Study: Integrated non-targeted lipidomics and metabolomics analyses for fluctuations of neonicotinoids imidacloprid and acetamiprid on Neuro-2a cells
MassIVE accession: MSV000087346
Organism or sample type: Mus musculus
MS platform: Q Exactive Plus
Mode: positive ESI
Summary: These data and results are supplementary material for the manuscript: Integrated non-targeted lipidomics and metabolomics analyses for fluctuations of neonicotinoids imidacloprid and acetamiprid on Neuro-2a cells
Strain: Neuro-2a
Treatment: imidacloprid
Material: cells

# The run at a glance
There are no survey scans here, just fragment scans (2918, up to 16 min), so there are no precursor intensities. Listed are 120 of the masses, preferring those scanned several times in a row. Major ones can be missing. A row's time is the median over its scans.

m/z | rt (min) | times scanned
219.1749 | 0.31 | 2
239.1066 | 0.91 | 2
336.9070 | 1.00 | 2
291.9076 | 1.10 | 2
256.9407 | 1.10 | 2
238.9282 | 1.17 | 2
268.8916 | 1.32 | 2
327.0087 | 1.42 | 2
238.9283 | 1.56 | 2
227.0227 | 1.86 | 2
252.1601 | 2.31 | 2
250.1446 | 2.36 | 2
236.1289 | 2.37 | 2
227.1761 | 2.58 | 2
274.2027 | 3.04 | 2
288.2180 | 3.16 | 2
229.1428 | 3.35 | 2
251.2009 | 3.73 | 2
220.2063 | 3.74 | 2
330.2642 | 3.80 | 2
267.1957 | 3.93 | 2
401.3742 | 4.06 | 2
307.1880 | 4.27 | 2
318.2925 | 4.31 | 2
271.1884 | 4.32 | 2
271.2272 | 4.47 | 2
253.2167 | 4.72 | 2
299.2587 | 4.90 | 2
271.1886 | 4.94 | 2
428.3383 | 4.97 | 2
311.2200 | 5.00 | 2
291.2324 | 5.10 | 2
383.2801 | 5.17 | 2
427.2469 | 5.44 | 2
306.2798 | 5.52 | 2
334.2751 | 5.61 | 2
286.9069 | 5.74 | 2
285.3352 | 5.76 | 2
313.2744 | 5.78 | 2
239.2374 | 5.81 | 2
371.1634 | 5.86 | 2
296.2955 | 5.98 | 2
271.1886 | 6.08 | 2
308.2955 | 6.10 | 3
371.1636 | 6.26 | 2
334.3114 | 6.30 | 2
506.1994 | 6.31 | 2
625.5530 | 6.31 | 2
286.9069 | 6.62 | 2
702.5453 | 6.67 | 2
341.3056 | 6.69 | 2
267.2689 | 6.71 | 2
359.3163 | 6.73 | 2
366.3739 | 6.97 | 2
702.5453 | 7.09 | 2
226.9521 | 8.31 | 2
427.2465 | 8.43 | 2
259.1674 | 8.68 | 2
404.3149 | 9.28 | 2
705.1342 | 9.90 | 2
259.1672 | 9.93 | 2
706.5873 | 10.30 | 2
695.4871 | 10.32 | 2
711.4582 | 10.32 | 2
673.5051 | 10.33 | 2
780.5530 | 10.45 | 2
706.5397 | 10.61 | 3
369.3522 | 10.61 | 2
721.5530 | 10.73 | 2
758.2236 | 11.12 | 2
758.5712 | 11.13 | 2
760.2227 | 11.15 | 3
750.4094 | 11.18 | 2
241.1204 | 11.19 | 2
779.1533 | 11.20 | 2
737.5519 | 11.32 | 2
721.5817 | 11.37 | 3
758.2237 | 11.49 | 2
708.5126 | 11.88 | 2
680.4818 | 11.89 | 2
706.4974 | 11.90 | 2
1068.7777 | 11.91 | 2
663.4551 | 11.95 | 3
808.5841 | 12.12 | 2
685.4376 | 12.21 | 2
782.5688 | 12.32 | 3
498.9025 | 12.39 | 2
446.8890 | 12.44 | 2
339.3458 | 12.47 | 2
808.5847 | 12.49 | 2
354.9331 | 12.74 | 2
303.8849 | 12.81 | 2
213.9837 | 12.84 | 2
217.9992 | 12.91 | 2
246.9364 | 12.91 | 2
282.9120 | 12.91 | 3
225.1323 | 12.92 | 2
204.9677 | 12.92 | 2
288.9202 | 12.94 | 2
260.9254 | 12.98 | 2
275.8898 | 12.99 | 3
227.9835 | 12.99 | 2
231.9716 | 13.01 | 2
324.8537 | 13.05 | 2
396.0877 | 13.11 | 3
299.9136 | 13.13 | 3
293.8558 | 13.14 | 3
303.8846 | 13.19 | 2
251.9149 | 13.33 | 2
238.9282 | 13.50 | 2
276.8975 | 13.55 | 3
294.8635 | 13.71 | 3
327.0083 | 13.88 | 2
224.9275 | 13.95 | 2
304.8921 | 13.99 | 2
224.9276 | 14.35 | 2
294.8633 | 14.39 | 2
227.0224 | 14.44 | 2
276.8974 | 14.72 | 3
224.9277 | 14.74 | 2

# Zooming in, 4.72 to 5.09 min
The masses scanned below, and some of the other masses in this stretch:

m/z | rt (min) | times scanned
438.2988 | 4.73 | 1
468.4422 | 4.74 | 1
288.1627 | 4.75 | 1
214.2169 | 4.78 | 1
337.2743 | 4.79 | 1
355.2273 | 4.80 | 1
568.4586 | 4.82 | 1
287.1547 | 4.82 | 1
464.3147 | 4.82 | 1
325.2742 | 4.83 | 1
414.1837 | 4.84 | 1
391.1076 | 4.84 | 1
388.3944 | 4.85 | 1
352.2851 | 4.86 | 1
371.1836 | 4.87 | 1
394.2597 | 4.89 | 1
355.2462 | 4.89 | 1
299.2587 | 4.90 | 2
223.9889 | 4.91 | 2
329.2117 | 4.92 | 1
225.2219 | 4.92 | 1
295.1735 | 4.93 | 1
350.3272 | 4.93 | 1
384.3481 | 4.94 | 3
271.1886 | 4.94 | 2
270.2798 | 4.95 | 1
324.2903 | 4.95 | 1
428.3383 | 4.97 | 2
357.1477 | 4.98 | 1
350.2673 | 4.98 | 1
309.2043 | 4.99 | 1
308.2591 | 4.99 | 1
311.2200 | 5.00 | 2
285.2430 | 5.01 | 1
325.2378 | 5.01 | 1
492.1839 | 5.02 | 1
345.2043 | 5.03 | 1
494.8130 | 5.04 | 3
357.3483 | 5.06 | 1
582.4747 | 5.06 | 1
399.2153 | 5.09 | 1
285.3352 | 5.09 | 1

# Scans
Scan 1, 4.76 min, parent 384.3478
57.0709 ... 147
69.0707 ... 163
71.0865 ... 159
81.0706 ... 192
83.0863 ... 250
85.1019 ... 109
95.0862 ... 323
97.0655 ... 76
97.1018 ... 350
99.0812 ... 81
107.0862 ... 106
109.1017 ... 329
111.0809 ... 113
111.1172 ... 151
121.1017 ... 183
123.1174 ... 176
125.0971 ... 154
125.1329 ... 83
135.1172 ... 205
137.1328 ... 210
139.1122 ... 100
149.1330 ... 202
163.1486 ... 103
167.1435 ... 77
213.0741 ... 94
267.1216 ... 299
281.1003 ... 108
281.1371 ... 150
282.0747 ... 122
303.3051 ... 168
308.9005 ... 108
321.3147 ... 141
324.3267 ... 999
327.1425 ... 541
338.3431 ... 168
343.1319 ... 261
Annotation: Composition C23H46NO3+; not identified further.
Peak formulas, by exact mass: 57.0709: C4H9+ | 69.0707: C5H9+ | 71.0865: C5H11+ | 81.0706: C6H9+ | 83.0863: C6H11+ | 85.1019: C6H13+ | 95.0862: C7H11+ | 97.0655: C6H9O+ | 97.1018: C7H13+ | 99.0812: C6H11O+ | 107.0862: C8H11+ | 109.1017: C8H13+ | 111.0809: C7H11O+ | 111.1172: C8H15+ | 121.1017: C9H13+ | 123.1174: C9H15+ | 125.0971: C8H13O+ | 125.1329: C9H17+ | 135.1172: C10H15+ | 137.1328: C10H17+ | 139.1122: C9H15O+ | 149.1330: C11H17+ | 163.1486: C12H19+ | 167.1435: C11H19O+ | 303.3051: C22H39+ | 324.3267: C21H42NO+ loss of C2H4O2 | 338.3431: C22H44NO+ loss of CH2O2

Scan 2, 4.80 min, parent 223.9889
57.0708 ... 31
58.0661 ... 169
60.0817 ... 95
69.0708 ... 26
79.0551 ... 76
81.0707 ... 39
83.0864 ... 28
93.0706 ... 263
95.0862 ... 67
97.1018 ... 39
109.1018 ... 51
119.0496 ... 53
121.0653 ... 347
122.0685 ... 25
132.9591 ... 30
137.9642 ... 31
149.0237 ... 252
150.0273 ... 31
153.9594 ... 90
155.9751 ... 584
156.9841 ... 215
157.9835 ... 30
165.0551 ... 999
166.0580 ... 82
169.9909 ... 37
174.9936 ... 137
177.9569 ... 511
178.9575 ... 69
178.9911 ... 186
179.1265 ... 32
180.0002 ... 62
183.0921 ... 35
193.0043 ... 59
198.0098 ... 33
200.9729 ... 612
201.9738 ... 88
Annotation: Formula: undetermined. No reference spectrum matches.

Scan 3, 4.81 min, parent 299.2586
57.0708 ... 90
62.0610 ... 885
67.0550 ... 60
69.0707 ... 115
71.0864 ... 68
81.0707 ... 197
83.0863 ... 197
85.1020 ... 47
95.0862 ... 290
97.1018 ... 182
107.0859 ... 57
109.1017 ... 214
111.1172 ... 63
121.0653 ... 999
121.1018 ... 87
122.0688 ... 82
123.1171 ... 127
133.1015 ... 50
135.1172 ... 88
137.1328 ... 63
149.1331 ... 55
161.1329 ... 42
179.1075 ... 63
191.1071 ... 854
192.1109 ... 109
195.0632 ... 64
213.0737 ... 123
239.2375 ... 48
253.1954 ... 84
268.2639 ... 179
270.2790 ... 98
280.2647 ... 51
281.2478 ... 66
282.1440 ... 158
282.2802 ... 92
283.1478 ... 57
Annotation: Composition C18H35O3+; not identified further.
Structure candidates for C18H34O3 [M+H]+, most likely first: FA 18:1+1O, CCCCCCCCC1OC1CCCCCCCC(=O)O: 0.24 | not listed: 0.76
Peak formulas, by exact mass: 57.0708: C4H9+ | 67.0550: C5H7+ | 69.0707: C5H9+ | 71.0864: C5H11+ | 81.0707: C6H9+ | 83.0863: C6H11+ | 85.1020: C6H13+ | 95.0862: C7H11+ | 97.1018: C7H13+ | 107.0859: C8H11+ | 109.1017: C8H13+ loss of C10H22O3 | 111.1172: C8H15+ loss of C10H20O3 | 121.0653: C8H9O+ | 121.1018: C9H13+ | 123.1171: C9H15+ loss of C9H20O3 | 133.1015: C10H13+ | 135.1172: C10H15+ | 137.1328: C10H17+ loss of C8H18O3 | 149.1331: C11H17+ | 161.1329: C12H17+ | 239.2375: C16H31O+ loss of C2H4O2 | 281.2478: C18H33O2+ loss of H2O

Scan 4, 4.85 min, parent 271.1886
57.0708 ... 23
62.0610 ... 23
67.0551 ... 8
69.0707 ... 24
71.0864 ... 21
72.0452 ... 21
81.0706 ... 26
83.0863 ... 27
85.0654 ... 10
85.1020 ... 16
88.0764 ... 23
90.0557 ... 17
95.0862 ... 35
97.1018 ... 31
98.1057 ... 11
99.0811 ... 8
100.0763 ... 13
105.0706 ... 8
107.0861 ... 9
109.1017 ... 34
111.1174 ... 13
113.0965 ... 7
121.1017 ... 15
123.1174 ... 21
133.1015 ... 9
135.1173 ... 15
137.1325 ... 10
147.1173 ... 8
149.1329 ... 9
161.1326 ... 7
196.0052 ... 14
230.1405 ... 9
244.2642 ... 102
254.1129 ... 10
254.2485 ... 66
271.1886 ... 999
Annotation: Small ions: 137.1325 C10H17+, 85.1020 C6H13+, 71.0864 C5H11+, 69.0707 C5H9+, 67.0551 C5H7+, 62.0610 C2H8NO+, 57.0708 C4H9+. Formula: undetermined. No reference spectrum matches.

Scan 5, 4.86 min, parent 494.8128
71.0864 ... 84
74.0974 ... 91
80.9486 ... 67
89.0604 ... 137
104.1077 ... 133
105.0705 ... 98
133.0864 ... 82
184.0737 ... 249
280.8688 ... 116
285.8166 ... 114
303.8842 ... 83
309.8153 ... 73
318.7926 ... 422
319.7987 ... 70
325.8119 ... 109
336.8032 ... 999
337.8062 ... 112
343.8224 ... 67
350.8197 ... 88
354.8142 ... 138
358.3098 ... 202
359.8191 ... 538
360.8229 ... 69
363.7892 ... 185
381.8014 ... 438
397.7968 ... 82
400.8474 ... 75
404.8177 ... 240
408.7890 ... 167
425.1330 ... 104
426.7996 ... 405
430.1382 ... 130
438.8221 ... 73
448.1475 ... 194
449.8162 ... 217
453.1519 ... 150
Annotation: Likely inorganic or metal-containing ion.

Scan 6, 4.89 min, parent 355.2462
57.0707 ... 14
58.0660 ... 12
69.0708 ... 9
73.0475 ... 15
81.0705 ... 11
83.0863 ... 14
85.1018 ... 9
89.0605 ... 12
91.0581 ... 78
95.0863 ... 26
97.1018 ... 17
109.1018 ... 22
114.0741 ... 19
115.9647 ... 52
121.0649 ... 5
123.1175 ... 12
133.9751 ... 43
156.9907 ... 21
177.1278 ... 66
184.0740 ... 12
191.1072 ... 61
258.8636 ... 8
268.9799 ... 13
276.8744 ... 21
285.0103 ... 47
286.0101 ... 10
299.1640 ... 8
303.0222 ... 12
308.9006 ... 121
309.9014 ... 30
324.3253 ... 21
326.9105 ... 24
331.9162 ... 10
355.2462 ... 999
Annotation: Small ions: 123.1175 C9H15+, 109.1018 C8H13+, 97.1018 C7H13+, 95.0863 C7H11+, 89.0605 C4H9O2+, 85.1018 C6H13+, 83.0863 C6H11+, 81.0705 C6H9+, 69.0708 C5H9+, 58.0660 C3H8N+, 57.0707 C4H9+. Formula: undetermined. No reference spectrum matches.

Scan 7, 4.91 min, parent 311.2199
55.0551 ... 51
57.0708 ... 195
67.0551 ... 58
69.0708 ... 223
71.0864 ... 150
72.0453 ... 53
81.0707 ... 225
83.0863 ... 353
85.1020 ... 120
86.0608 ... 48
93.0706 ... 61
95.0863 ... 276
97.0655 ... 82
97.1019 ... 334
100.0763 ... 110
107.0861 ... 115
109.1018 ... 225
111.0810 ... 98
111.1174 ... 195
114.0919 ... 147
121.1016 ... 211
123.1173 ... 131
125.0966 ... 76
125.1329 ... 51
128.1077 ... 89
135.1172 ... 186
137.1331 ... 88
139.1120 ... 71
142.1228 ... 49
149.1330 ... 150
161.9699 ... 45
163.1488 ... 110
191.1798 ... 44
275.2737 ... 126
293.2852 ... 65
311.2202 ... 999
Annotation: Ion formula probably C16H32NaO4+.
Peak formulas, by exact mass: 55.0551: C4H7+ | 57.0708: C4H9+ | 67.0551: C5H7+ | 69.0708: C5H9+ | 71.0864: C5H11+ | 81.0707: C6H9+ | 83.0863: C6H11+ | 85.1020: C6H13+ | 93.0706: C7H9+ | 95.0863: C7H11+ | 97.0655: C6H9O+ | 97.1019: C7H13+ | 107.0861: C8H11+ | 109.1018: C8H13+ | 111.0810: C7H11O+ | 111.1174: C8H15+ | 121.1016: C9H13+ | 123.1173: C9H15+ | 125.0966: C8H13O+ | 125.1329: C9H17+ loss of C7H15NaO4 | 135.1172: C10H15+ | 137.1331: C10H17+ | 139.1120: C9H15O+ | 149.1330: C11H17+ | 163.1488: C12H19+ | 191.1798: C14H23+ | 311.2202: C16H32NaO4+ (precursor)

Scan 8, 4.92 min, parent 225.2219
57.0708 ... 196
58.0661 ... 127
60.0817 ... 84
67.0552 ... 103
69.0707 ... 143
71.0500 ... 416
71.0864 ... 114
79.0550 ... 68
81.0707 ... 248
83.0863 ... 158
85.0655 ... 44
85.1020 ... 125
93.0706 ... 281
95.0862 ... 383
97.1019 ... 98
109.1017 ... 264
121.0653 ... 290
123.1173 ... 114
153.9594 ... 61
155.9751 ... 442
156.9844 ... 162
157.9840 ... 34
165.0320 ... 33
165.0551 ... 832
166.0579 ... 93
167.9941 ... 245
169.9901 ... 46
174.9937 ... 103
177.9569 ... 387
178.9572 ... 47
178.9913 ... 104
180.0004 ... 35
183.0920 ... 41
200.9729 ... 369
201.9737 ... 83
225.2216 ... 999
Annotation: C15H29O+; most likely C15H28O as [M+H]+. No structure assigned.

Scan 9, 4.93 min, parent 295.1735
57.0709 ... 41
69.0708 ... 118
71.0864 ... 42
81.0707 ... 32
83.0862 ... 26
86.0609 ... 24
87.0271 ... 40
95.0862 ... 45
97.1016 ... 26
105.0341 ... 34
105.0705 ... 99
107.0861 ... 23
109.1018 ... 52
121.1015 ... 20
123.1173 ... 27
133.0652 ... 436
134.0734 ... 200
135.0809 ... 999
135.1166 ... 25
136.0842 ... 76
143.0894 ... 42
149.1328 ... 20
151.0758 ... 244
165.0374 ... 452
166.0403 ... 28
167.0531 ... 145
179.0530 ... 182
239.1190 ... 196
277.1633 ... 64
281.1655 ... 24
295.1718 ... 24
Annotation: Ion formula probably C17H27O2S+.
Peak formulas, by exact mass: 57.0709: C4H9+ | 69.0708: C5H9+ | 71.0864: C5H11+ | 87.0271: C4H7S+ | 95.0862: C7H11+ | 105.0705: C8H9+ loss of C9H18O2S | 109.1018: C8H13+ loss of C9H14O2S | 133.0652: C9H9O+ loss of C8H18OS | 134.0734: C9H10O+• | 135.0809: C9H11O+ loss of C8H16OS | 143.0894: C8H15S+ loss of C9H12O2 | 151.0758: C9H11O2+ loss of C8H16S | 165.0374: C9H9OS+ loss of C8H18O | 167.0531: C9H11OS+ loss of C8H16O | 179.0530: C10H11OS+ loss of C7H16O | 277.1633: C17H25OS+ loss of H2O | 295.1718: C17H27O2S+ (precursor)

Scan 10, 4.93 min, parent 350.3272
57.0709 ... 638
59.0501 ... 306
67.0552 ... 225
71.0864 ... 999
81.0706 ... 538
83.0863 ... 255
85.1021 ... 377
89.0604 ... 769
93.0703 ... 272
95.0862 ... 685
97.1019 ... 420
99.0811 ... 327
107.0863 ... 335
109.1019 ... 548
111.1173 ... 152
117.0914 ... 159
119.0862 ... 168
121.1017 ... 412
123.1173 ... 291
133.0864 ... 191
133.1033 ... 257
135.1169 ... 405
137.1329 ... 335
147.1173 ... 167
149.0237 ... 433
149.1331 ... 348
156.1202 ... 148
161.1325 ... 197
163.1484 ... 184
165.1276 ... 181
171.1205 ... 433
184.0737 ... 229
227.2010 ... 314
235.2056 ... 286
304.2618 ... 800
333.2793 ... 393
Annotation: Ion formula probably C19H44NO4+. This ion alone may not settle the call.
Peak formulas, by exact mass: 57.0709: C4H9+ | 59.0501: C3H7O+ | 67.0552: C5H7+ | 71.0864: C5H11+ | 81.0706: C6H9+ | 83.0863: C6H11+ | 85.1021: C6H13+ | 93.0703: C7H9+ | 95.0862: C7H11+ | 97.1019: C7H13+ | 99.0811: C6H11O+ | 107.0863: C8H11+ | 109.1019: C8H13+ | 111.1173: C8H15+ | 117.0914: C6H13O2+ | 119.0862: C9H11+ | 121.1017: C9H13+ | 123.1173: C9H15+ | 135.1169: C10H15+ | 137.1329: C10H17+ | 147.1173: C11H15+ | 149.1331: C11H17+ | 161.1325: C12H17+ | 163.1484: C12H19+ | 165.1276: C11H17O+

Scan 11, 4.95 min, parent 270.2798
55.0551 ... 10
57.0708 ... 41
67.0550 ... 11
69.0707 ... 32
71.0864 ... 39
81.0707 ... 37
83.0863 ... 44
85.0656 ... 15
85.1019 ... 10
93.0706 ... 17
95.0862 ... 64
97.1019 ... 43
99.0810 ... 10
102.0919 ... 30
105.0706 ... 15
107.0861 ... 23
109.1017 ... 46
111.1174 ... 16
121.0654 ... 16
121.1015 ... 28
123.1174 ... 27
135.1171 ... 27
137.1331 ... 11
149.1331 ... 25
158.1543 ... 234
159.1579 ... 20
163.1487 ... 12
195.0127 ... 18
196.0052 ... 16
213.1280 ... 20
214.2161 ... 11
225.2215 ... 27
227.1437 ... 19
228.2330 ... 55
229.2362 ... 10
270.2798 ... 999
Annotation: C17H36NO+; most likely C17H35NO as [M+H]+. No structure assigned.
Peak formulas, by exact mass: 55.0551: C4H7+ | 57.0708: C4H9+ | 67.0550: C5H7+ | 69.0707: C5H9+ | 71.0864: C5H11+ loss of C12H25NO | 81.0707: C6H9+ | 83.0863: C6H11+ loss of C11H25NO | 85.0656: C5H9O+ loss of C12H27N | 85.1019: C6H13+ loss of C11H23NO | 93.0706: C7H9+ | 95.0862: C7H11+ | 97.1019: C7H13+ loss of C10H23NO | 99.0810: C6H11O+ loss of C11H25N | 102.0919: C5H12NO+ loss of C12H24 | 107.0861: C8H11+ | 109.1017: C8H13+ | 111.1174: C8H15+ loss of C9H21NO | 121.1015: C9H13+ | 123.1174: C9H15+ | 135.1171: C10H15+ | 137.1331: C10H17+ | 158.1543: C9H20NO+ loss of C8H16 | 225.2215: C15H29O+ loss of C2H7N | 228.2330: C14H30NO+ loss of C3H6 | 270.2798: C17H36NO+ (precursor)

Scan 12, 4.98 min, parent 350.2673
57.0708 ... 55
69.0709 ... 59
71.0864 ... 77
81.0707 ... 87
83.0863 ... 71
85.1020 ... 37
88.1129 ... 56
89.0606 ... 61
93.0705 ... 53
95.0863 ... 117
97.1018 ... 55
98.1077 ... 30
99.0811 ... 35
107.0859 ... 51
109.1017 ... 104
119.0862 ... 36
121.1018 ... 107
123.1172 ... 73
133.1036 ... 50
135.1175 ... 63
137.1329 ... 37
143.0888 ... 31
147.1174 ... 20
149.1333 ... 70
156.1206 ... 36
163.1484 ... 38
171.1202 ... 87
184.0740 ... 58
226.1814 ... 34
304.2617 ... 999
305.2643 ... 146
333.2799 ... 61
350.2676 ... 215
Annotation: Ion formula probably C19H37NNaO3+. This ion alone may not settle the call.
Peak formulas, by exact mass: 57.0708: C4H9+ | 69.0709: C5H9+ | 71.0864: C5H11+ | 81.0707: C6H9+ | 83.0863: C6H11+ | 88.1129: C5H14N+ | 93.0705: C7H9+ | 95.0863: C7H11+ | 97.1018: C7H13+ | 107.0859: C8H11+ | 109.1017: C8H13+ | 121.1018: C9H13+ | 123.1172: C9H15+ | 135.1175: C10H15+ | 149.1333: C11H17+ | 304.2617: C18H35NNaO+ loss of CH2O2 | 350.2676: C19H37NNaO3+ (precursor)

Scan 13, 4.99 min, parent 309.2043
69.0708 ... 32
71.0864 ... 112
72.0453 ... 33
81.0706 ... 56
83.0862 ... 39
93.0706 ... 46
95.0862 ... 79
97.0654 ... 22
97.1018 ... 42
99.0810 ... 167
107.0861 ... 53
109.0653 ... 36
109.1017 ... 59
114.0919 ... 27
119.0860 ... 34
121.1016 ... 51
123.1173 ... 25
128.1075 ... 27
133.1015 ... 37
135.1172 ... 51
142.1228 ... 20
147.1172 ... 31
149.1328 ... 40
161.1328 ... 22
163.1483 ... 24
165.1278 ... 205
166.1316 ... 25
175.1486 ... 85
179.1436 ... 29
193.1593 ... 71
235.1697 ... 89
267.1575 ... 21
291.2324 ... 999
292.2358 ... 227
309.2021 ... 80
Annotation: Ion formula probably C16H30NaO4+. This ion alone may not settle the call. Much of the strong signal is not assigned to this ion.

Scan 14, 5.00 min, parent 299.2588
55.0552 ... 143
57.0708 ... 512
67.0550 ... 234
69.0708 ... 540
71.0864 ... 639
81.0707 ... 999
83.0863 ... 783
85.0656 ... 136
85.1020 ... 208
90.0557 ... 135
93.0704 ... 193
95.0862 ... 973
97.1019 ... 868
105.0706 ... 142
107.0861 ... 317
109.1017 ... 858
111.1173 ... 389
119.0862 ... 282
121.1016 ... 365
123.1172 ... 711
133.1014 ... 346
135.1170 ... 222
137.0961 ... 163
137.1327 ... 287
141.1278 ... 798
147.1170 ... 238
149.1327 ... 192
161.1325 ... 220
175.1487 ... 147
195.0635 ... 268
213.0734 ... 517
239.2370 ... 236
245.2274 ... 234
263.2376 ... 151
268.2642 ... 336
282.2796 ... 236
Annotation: Composition C18H35O3+; not identified further. Likely class: Fatty Acyls.
Peak formulas, by exact mass: 55.0552: C4H7+ | 57.0708: C4H9+ | 67.0550: C5H7+ | 69.0708: C5H9+ | 71.0864: C5H11+ | 81.0707: C6H9+ | 83.0863: C6H11+ | 85.0656: C5H9O+ | 85.1020: C6H13+ | 93.0704: C7H9+ | 95.0862: C7H11+ | 97.1019: C7H13+ | 105.0706: C8H9+ | 107.0861: C8H11+ | 109.1017: C8H13+ loss of C10H22O3 | 111.1173: C8H15+ loss of C10H20O3 | 119.0862: C9H11+ | 121.1016: C9H13+ | 123.1172: C9H15+ loss of C9H20O3 | 133.1014: C10H13+ | 135.1170: C10H15+ | 137.0961: C9H13O+ | 137.1327: C10H17+ loss of C8H18O3 | 141.1278: C9H17O+ loss of C9H18O2 | 147.1170: C11H15+ | 149.1327: C11H17+ | 161.1325: C12H17+ | 245.2274: C18H29+ loss of 3 H2O | 263.2376: C18H31O+ loss of 2 H2O

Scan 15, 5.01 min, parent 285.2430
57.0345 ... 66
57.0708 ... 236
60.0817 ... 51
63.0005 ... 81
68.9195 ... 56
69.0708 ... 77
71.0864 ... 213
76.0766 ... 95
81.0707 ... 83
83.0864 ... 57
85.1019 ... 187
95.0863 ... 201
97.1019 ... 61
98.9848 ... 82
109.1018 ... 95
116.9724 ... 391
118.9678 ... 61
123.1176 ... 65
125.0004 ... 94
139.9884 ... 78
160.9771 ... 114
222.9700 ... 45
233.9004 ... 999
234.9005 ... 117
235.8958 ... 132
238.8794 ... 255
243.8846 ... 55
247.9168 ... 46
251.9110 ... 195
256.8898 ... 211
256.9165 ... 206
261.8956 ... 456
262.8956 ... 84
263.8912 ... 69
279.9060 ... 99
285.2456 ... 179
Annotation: Small ions: 123.1176 C9H15+, 109.1018 C8H13+, 97.1019 C7H13+, 95.0863 C7H11+, 85.1019 C6H13+, 83.0864 C6H11+, 81.0707 C6H9+, 76.0766 C3H10NO+, 71.0864 C5H11+, 69.0708 C5H9+, 60.0817 C3H10N+, 57.0708 C4H9+, 57.0345 C3H5O+. Formula: undetermined. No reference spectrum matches.

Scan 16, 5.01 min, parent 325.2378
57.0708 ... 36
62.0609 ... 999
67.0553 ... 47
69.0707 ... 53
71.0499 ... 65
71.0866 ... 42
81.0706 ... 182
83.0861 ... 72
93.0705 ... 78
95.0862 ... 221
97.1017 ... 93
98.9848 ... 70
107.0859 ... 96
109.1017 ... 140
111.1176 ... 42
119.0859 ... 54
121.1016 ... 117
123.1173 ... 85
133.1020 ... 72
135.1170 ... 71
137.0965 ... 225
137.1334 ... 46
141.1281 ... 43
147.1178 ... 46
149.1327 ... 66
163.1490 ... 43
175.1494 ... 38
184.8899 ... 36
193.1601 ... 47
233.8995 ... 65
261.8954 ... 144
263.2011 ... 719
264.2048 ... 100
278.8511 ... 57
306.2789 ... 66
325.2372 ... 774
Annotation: Ion formula probably C19H33O4+. This spectrum alone may not be enough to confirm it.
Peak formulas, by exact mass: 67.0553: C5H7+ | 69.0707: C5H9+ | 71.0499: C4H7O+ | 71.0866: C5H11+ | 81.0706: C6H9+ | 83.0861: C6H11+ | 93.0705: C7H9+ | 95.0862: C7H11+ | 97.1017: C7H13+ | 107.0859: C8H11+ | 109.1017: C8H13+ | 111.1176: C8H15+ | 119.0859: C9H11+ | 121.1016: C9H13+ | 123.1173: C9H15+ | 133.1020: C10H13+ loss of C9H20O4 | 135.1170: C10H15+ loss of C9H18O4 | 137.0965: C9H13O+ loss of C10H20O3 | 137.1334: C10H17+ loss of C9H16O4 | 141.1281: C9H17O+ loss of C10H16O3 | 147.1178: C11H15+ loss of C8H18O4 | 149.1327: C11H17+ loss of C8H16O4 | 163.1490: C12H19+ loss of C7H14O4 | 193.1601: C13H21O+ loss of C6H12O3 | 263.2011: C17H27O2+ loss of C2H6O2 | 325.2372: C19H33O4+ (precursor)

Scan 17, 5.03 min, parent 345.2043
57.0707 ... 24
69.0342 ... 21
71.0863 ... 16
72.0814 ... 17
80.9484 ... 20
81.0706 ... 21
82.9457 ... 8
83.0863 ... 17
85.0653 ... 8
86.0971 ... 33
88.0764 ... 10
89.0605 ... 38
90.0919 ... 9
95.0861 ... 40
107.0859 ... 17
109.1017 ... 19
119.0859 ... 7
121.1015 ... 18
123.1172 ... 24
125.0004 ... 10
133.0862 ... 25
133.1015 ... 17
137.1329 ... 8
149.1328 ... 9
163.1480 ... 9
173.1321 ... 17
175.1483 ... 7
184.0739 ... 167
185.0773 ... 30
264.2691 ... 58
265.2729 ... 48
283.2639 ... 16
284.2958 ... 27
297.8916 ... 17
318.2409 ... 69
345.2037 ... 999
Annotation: Small ions: 149.1328 C11H17+, 133.1015 C10H13+, 123.1172 C9H15+, 121.1015 C9H13+, 109.1017 C8H13+, 107.0859 C8H11+, 95.0861 C7H11+, 90.0919 C4H12NO+, 89.0605 C4H9O2+, 88.0764 C4H10NO+, 86.0971 C5H12N+, 83.0863 C6H11+, 81.0706 C6H9+, 72.0814 C4H10N+, 71.0863 C5H11+, 69.0342 C4H5O+, 57.0707 C4H9+. Formula: undetermined. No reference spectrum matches.

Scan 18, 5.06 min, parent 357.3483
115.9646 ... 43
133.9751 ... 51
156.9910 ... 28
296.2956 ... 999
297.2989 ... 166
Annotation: Ion formula probably C21H45N2O2+.
Structure candidates for C21H44N2O2 [M+H]+, most likely first: 3-(hexadecanoylamino)-N,N-dimethylpropan-1-amine oxide, CCCCCCCCCCCCCCCC(=O)NCCC[N+](C)(C)[O-]: 0.43 | not listed: 0.57
Peak formulas, by exact mass: 296.2956: C19H38NO+ loss of C2H7NO

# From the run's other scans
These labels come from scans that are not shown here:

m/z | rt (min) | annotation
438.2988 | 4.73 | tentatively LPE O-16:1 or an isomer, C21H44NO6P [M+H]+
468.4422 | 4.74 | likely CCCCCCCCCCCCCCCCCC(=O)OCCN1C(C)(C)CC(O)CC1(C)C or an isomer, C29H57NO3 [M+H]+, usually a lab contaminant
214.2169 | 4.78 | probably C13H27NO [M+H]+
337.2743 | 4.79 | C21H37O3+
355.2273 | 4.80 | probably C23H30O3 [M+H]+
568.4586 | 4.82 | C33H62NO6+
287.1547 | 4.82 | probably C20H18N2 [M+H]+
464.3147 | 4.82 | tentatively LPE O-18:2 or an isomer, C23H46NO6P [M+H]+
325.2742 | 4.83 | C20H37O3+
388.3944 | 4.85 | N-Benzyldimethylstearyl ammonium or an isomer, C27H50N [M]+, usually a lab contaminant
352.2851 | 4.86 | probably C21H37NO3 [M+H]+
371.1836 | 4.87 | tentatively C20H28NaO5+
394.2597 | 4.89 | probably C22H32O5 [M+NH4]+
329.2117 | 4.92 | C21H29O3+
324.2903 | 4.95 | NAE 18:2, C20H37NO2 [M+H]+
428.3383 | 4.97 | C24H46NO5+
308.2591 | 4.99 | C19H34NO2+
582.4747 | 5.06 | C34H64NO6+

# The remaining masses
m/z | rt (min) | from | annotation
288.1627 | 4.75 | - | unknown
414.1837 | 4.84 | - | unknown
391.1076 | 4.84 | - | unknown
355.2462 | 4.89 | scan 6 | unknown
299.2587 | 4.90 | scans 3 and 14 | C18H35O3+
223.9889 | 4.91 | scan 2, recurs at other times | unknown (perhaps background, or a peak's tail)
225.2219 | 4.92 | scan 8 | probably C15H28O [M+H]+
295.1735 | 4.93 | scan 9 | tentatively C17H27O2S+
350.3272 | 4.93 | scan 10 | tentatively C19H44NO4+
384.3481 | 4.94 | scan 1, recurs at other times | C23H46NO3+ (perhaps background, or a peak's tail)
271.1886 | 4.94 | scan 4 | unknown
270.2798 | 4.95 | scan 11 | probably C17H35NO [M+H]+
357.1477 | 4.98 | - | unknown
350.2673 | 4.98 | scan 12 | tentatively C19H37NNaO3+
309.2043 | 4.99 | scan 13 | tentatively C16H30NaO4+ (the spectrum may be mixed)
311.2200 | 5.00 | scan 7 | tentatively C16H32NaO4+
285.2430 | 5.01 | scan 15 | unknown
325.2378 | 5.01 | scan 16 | tentatively C19H33O4+
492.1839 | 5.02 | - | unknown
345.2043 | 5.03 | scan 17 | unknown
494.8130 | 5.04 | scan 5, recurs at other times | probably an inorganic or metal-containing ion (perhaps background, or a peak's tail)
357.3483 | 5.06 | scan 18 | tentatively C21H45N2O2+
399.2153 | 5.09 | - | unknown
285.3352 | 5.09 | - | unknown